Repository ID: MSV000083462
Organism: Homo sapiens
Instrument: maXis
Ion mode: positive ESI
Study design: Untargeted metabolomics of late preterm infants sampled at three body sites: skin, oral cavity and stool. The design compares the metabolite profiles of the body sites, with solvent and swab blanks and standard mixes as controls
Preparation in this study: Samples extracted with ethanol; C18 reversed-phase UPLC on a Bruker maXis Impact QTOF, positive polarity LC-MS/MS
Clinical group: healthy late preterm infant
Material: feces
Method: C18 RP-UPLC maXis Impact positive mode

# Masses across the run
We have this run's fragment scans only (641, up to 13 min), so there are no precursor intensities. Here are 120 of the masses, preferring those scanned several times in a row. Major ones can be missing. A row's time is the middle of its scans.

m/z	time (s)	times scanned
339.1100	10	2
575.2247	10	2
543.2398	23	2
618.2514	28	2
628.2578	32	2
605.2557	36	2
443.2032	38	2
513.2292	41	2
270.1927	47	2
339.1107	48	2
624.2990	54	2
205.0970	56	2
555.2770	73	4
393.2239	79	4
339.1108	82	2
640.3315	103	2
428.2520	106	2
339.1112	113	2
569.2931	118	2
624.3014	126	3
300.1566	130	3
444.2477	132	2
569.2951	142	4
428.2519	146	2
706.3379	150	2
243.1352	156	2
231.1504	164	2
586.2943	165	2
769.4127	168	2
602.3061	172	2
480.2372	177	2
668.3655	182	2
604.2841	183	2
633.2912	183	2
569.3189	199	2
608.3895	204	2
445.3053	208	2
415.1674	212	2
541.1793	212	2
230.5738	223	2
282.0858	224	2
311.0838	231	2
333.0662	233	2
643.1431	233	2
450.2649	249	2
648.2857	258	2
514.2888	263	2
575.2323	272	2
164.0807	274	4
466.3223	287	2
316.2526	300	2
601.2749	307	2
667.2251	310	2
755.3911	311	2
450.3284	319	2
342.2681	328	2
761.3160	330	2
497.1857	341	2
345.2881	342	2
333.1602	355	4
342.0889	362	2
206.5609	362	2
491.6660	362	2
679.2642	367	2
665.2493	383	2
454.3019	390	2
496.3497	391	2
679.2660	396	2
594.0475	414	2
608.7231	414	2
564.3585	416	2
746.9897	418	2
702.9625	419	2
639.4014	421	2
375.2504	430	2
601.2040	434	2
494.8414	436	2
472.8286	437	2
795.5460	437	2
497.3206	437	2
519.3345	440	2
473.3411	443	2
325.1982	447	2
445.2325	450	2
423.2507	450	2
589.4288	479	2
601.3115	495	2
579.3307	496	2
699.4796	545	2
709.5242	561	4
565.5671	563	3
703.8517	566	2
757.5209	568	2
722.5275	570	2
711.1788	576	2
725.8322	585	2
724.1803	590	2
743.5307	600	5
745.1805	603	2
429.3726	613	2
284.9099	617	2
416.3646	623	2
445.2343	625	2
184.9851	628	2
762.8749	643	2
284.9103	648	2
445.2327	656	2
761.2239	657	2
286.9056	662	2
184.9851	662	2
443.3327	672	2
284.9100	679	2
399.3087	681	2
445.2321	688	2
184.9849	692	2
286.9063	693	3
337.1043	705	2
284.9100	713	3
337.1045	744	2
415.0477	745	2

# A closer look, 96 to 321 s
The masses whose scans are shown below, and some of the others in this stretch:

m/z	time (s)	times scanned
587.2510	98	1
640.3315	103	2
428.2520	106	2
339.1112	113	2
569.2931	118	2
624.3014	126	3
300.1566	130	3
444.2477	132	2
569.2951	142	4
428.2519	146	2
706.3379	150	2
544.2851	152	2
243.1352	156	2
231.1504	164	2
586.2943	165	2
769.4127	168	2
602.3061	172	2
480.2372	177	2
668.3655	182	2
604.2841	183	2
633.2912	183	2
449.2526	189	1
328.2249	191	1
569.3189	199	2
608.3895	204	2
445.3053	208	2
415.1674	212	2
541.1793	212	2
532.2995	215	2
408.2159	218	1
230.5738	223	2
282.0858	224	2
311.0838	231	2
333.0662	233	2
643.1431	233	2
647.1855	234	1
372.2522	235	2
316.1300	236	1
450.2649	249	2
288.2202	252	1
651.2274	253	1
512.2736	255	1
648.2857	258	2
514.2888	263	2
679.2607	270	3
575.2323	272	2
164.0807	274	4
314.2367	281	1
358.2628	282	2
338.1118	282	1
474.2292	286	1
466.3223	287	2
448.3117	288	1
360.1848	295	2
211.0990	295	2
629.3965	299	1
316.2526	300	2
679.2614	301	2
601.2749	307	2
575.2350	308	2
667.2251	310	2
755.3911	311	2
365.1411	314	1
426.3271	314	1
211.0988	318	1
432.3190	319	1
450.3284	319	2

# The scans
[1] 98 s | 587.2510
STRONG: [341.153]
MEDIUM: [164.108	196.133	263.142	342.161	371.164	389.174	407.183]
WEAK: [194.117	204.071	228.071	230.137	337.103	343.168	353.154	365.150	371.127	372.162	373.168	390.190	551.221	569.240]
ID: Precursor loses H2O to 569.240, C6H12O6 to 407.183, C12H20O10 to 263.142. No confident formula. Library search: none.

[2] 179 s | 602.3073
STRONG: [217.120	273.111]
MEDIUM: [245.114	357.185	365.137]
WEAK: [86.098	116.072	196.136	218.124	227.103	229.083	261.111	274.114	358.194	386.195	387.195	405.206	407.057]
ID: Likely formula C26H43N5O11 ([M+H]+, ion C26H44N5O11+). A better scan would help confirm this.
Fragment ions:
  86.098 C5H12N+
  116.072 C5H10NO2+
  217.120 C9H17N2O4+
  227.103 C10H15N2O4+
  229.083 C9H13N2O5+
  245.114 C10H17N2O5+
  357.185 C13H29N2O9+
  358.194 C11H28N5O8+
  365.137 C17H21N2O7+
  386.195 C17H28N3O7+
  387.195 C14H31N2O10+

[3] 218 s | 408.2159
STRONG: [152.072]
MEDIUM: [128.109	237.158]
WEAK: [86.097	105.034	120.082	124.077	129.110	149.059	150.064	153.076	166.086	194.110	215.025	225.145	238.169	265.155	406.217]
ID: Tentative composition C22H34NO4S+. A better scan would help confirm this.
Fragment ions:
  86.097 C5H12N+
  105.034 C7H5O+
  120.082 C8H10N+
  124.077 C7H10NO+
  128.109 C7H14NO+
  149.059 C9H9O2+
  152.072 C8H10NO2+
  166.086 C9H12NO2+

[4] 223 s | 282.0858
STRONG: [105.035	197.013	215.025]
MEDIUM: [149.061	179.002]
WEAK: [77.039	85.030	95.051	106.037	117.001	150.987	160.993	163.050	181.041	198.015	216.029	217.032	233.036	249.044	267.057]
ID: Fragments with one fitting formula: 95.051 C6H7O+, 85.030 C4H5O2+. No confident formula. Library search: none.

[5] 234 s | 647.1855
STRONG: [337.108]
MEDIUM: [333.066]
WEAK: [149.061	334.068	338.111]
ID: Tentative formulas, best first: C27H35O18+ 0.27. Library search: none.

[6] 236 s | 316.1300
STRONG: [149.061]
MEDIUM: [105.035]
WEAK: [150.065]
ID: Tentative formulas, best first: C16H18N3O4+ 0.59. If right, neutral C16H17N3O4, [M+H]+. Assuming C16H18N3O4+: peaks explained: 149.061 C9H9O2+, 105.035 C7H5O+. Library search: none.

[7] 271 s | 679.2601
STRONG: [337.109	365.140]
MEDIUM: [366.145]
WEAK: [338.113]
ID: Tentative formulas, best first: C33H43O15+ 0.47. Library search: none.

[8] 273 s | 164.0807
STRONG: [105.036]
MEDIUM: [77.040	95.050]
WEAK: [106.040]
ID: Composition C10H11O2+; not identified further. The selected precursor is its M+1 isotope peak.

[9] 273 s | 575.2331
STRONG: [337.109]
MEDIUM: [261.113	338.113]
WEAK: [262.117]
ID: Tentative composition C31H36NaO9+.

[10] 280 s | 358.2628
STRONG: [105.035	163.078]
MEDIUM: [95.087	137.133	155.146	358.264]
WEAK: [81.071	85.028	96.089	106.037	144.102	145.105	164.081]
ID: Composition C19H36NO5+; not identified further. A better scan would help confirm this.
Fragment ions:
  81.071 C6H9+
  85.028 C4H5O2+
  95.087 C7H11+
  105.035 C7H5O+
  137.133 C10H17+
  144.102 C7H14NO2+

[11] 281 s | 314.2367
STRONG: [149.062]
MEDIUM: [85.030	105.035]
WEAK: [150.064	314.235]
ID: Tentative composition C17H32NO4+. A better scan would help confirm this.
Fragment ions:
  85.030 C4H5O2+
  105.035 C7H5O+
  149.062 C9H9O2+
  314.235 precursor

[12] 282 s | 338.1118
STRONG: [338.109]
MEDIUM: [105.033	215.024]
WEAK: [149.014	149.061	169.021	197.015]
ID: Tentative composition C18H18NaO5+. The selected precursor is its M+1 isotope peak.

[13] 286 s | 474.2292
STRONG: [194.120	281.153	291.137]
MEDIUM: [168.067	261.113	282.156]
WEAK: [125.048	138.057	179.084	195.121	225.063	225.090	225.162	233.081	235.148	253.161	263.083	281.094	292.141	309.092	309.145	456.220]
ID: Tentative formulas, best first: C21H36N3O7S+ 0.10. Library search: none.

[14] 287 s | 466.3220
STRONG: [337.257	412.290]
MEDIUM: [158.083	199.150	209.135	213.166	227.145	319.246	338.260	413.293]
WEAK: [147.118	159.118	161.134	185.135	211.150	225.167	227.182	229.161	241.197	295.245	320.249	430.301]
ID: [M+H]+ of C26H43NO6, probably glycocholic acid, CC(CCC(=O)NCC(=O)O)C1CCC2C3C(O)CC4CC(O)CCC4(C)C3CC(O)C12C.
Possible structures for C26H43NO6 [M+H]+ (probability):
  glycocholic acid, CC(CCC(=O)NCC(=O)O)C1CCC2C3C(O)CC4CC(O)CCC4(C)C3CC(O)C12C (89%)
  none of these (11%)
Fragment ions:
  147.118 C11H15+
  158.083 C7H12NO3+ (*C(C)CCC(=O)NCC(=O)O)
  159.118 C12H15+
  161.134 C12H17+
  185.135 C14H17+
  199.150 C15H19+
  209.135 C16H17+
  211.150 C16H19+
  213.166 C16H21+
  225.167 C17H21+
  227.145 C16H19O+
  227.182 C17H23+
  229.161 C16H21O+
  241.197 C18H25+
  412.290 C26H38NO3+ (loss of 3 H2O)

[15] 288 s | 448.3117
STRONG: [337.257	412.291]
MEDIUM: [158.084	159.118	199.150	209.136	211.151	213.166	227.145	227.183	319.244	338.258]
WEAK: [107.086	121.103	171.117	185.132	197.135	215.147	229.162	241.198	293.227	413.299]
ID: Comes out with scan 14, and the two masses fit one molecule, C26H43NO6, as [M+H]+ there and [M+H-H2O]+ here. Without that clue: [M+H-H2O]+ of C26H43NO6; a weak lead is glycohyocholic acid, CC(CCC(=O)NCC(=O)O)C1CCC2C3C(O)C(O)C4CC(O)CCC4(C)C3CCC12C or something close to it. Class: Steroids and steroid derivatives. A better scan would help confirm this.
Possible structures (probability):
  glycohyocholic acid, CC(CCC(=O)NCC(=O)O)C1CCC2C3C(O)C(O)C4CC(O)CCC4(C)C3CCC12C as [M+H-H2O]+ (8%)
  CC(CCC(=O)NCC(=O)O)C1CCC2C3C(O)C=C4CC(O)CCC4(C)C3CCC12C as [M+H]+ (4%)
  none of these (88%)
Fragment ions:
  107.086 C8H11+
  121.103 C9H13+
  159.118 C12H15+
  171.117 C13H15+
  185.132 C14H17+
  197.135 C15H17+
  199.150 C15H19+
  211.151 C16H19+
  213.166 C16H21+
  227.145 C16H19O+
  241.198 C18H25+
  319.244 C24H31+
  337.257 C24H33O+

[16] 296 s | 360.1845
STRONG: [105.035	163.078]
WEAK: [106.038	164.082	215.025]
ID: [M+NH4]+ of C20H22O5; best candidate, uncertain: Di(propylene glycol) dibenzoate, CC(COCC(C)OC(=O)c1ccccc1)OC(=O)c1ccccc1.
Possible structures for C20H22O5 [M+NH4]+ (probability):
  Di(propylene glycol) dibenzoate, CC(COCC(C)OC(=O)c1ccccc1)OC(=O)c1ccccc1 (63%)
  2-(2-benzoyloxypropoxy)propyl benzoate, CC(COC(=O)c1ccccc1)OCC(C)OC(=O)c1ccccc1 (14%)
  2-(1-benzoyloxypropan-2-yloxy)propyl benzoate, CC(COC(=O)c1ccccc1)OC(C)COC(=O)c1ccccc1 (6%)
  3-(3-benzoyloxypropoxy)propyl benzoate, O=C(OCCCOCCCOC(=O)c1ccccc1)c1ccccc1 (4%)
  none of these (13%)
Fragment ions:
  105.035 C7H5O+
  163.078 C10H11O2+ (loss of C10H15NO3)

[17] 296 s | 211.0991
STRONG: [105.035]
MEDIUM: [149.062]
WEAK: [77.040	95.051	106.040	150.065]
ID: [M+H]+ of C11H14O4, probably 2-(2-Hydroxyethoxy)ethyl benzoate, O=C(OCCOCCO)c1ccccc1.
Possible structures for C11H14O4 [M+H]+ (probability):
  2-(2-Hydroxyethoxy)ethyl benzoate, O=C(OCCOCCO)c1ccccc1 (75%)
  none of these (25%)
Fragment ions:
  77.040 C6H5+ phenyl
  95.051 C6H7O+ (loss of C5H8O3)
  105.035 C7H5O+ benzoyl
  149.062 C9H9O2+ (*CCOC(=O)c1ccccc1)

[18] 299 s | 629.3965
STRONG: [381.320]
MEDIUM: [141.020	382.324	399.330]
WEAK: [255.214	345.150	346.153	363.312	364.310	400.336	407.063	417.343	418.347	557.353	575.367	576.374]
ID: Likely formula C33H56O11 ([M+H]+, ion C33H57O11+).

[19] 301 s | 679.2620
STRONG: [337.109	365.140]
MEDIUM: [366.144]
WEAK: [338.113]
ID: Tentative formulas, best first: C33H43O15+ 0.48. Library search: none.

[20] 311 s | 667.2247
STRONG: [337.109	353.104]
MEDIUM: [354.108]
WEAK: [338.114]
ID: Tentative formulas, best first: C31H39O16+ 0.56. If right, neutral C31H38O16, [M+H]+. Assuming C31H39O16+: fragment formulas: 353.104 C20H17O6+, 337.109 C20H17O5+. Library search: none.

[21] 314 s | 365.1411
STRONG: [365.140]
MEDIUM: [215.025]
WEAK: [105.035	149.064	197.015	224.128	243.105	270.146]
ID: Tentative composition C20H22NaO5+. A better scan would help confirm this.

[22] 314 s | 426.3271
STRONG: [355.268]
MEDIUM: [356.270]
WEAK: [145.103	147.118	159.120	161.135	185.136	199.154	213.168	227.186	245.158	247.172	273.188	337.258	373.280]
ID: Tentative composition C24H44NO5+. A better scan would help confirm this.
Fragment ions:
  145.103 C11H13+
  147.118 C11H15+

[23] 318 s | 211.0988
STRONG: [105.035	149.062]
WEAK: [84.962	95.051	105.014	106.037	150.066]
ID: [M+H]+ of C11H14O4; best candidate, uncertain: 2-(2-Hydroxyethoxy)ethyl benzoate, O=C(OCCOCCO)c1ccccc1. A better scan would help confirm this.
Possible structures for C11H14O4 [M+H]+ (probability):
  2-(2-Hydroxyethoxy)ethyl benzoate, O=C(OCCOCCO)c1ccccc1 (61%)
  none of these (39%)
Fragment ions:
  105.035 C7H5O+ (loss of C4H10O3)

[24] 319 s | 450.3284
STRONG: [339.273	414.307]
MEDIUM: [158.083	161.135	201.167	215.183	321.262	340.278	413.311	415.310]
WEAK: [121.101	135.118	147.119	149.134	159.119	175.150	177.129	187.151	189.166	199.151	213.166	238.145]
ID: Composition C26H44NO5+; not identified further.

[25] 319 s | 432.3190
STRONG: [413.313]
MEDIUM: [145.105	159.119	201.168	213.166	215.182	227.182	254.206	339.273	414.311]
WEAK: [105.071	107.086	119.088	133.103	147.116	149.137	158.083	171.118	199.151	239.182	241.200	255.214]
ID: Precursor loses H2O to 414.311. Fragments with one fitting formula: 107.086 C8H11+. No confident formula. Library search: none.

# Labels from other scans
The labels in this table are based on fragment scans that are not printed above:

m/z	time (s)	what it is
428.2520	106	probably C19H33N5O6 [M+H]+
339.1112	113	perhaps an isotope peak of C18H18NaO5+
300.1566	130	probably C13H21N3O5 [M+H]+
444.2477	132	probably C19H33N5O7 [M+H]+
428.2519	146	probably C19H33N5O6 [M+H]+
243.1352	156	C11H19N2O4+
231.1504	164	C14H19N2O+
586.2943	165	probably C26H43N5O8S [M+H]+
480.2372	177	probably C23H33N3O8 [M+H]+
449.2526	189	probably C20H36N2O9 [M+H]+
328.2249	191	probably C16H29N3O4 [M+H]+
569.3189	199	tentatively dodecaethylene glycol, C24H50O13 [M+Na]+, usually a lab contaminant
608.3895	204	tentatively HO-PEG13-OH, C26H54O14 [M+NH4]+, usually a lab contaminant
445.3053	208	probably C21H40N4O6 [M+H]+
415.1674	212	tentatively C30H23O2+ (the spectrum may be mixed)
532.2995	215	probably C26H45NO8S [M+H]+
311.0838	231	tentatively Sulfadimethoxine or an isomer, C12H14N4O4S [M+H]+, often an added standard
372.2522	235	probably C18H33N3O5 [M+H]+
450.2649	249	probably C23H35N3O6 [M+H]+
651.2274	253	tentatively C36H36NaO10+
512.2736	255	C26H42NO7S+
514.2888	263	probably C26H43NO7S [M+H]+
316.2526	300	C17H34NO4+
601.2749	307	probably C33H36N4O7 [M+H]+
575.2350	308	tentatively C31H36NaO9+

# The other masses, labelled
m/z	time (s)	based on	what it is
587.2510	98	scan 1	no label
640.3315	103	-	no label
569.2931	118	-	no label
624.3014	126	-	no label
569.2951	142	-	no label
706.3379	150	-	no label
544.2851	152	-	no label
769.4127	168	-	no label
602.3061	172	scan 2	probably C26H43N5O11 [M+H]+
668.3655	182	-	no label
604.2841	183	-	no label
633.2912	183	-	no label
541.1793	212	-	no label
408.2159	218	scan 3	tentatively C22H34NO4S+
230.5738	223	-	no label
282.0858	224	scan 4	no label
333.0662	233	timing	probably [M+Na]+ of the molecule that gives 311.0838 (tentatively Sulfadimethoxine or an isomer), often an added standard
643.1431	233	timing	probably [2M+Na]+ of the molecule that gives 311.0838 (tentatively Sulfadimethoxine or an isomer), often an added standard
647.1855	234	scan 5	no label
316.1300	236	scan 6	no label
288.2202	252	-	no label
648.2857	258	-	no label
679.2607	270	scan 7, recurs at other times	no label (perhaps background, or a peak's tail)
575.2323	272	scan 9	tentatively C31H36NaO9+
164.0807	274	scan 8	perhaps an isotope peak of C10H11O2+
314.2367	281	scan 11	tentatively C17H32NO4+
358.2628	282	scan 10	probably C19H36NO5+
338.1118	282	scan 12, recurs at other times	perhaps an isotope peak of C18H18NaO5+ (perhaps background, or a peak's tail)
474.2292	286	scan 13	no label
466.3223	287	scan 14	likely glycocholic acid, C26H43NO6 [M+H]+
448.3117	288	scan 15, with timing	tentatively glycohyocholic acid or an isomer, C26H43NO6 [M+H-H2O]+, though it may just be [M+H-H2O]+ of the molecule that gives 466.3223 (likely glycocholic acid)
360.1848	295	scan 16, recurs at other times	tentatively Di(propylene glycol) dibenzoate, C20H22O5 [M+NH4]+, usually a lab contaminant (perhaps background, or a peak's tail)
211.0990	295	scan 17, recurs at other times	likely 2-(2-Hydroxyethoxy)ethyl benzoate, C11H14O4 [M+H]+, usually a lab contaminant (perhaps background, or a peak's tail)
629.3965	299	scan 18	probably C33H56O11 [M+H]+
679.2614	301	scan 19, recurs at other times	no label (perhaps background, or a peak's tail)
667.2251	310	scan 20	no label
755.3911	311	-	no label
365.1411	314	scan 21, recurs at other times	tentatively C20H22NaO5+ (perhaps background, or a peak's tail)
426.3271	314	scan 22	tentatively C24H44NO5+
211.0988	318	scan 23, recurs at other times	tentatively 2-(2-Hydroxyethoxy)ethyl benzoate, C11H14O4 [M+H]+, usually a lab contaminant (perhaps background, or a peak's tail)
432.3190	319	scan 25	no label
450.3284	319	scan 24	probably C26H44NO5+

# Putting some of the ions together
- At 231 s, 3 masses probably come from one molecule, tentatively Sulfadimethoxine or an isomer (C12H14N4O4S), often an added standard: 311.0838 [M+H]+, 333.0662 [M+Na]+ and 643.1431 [2M+Na]+.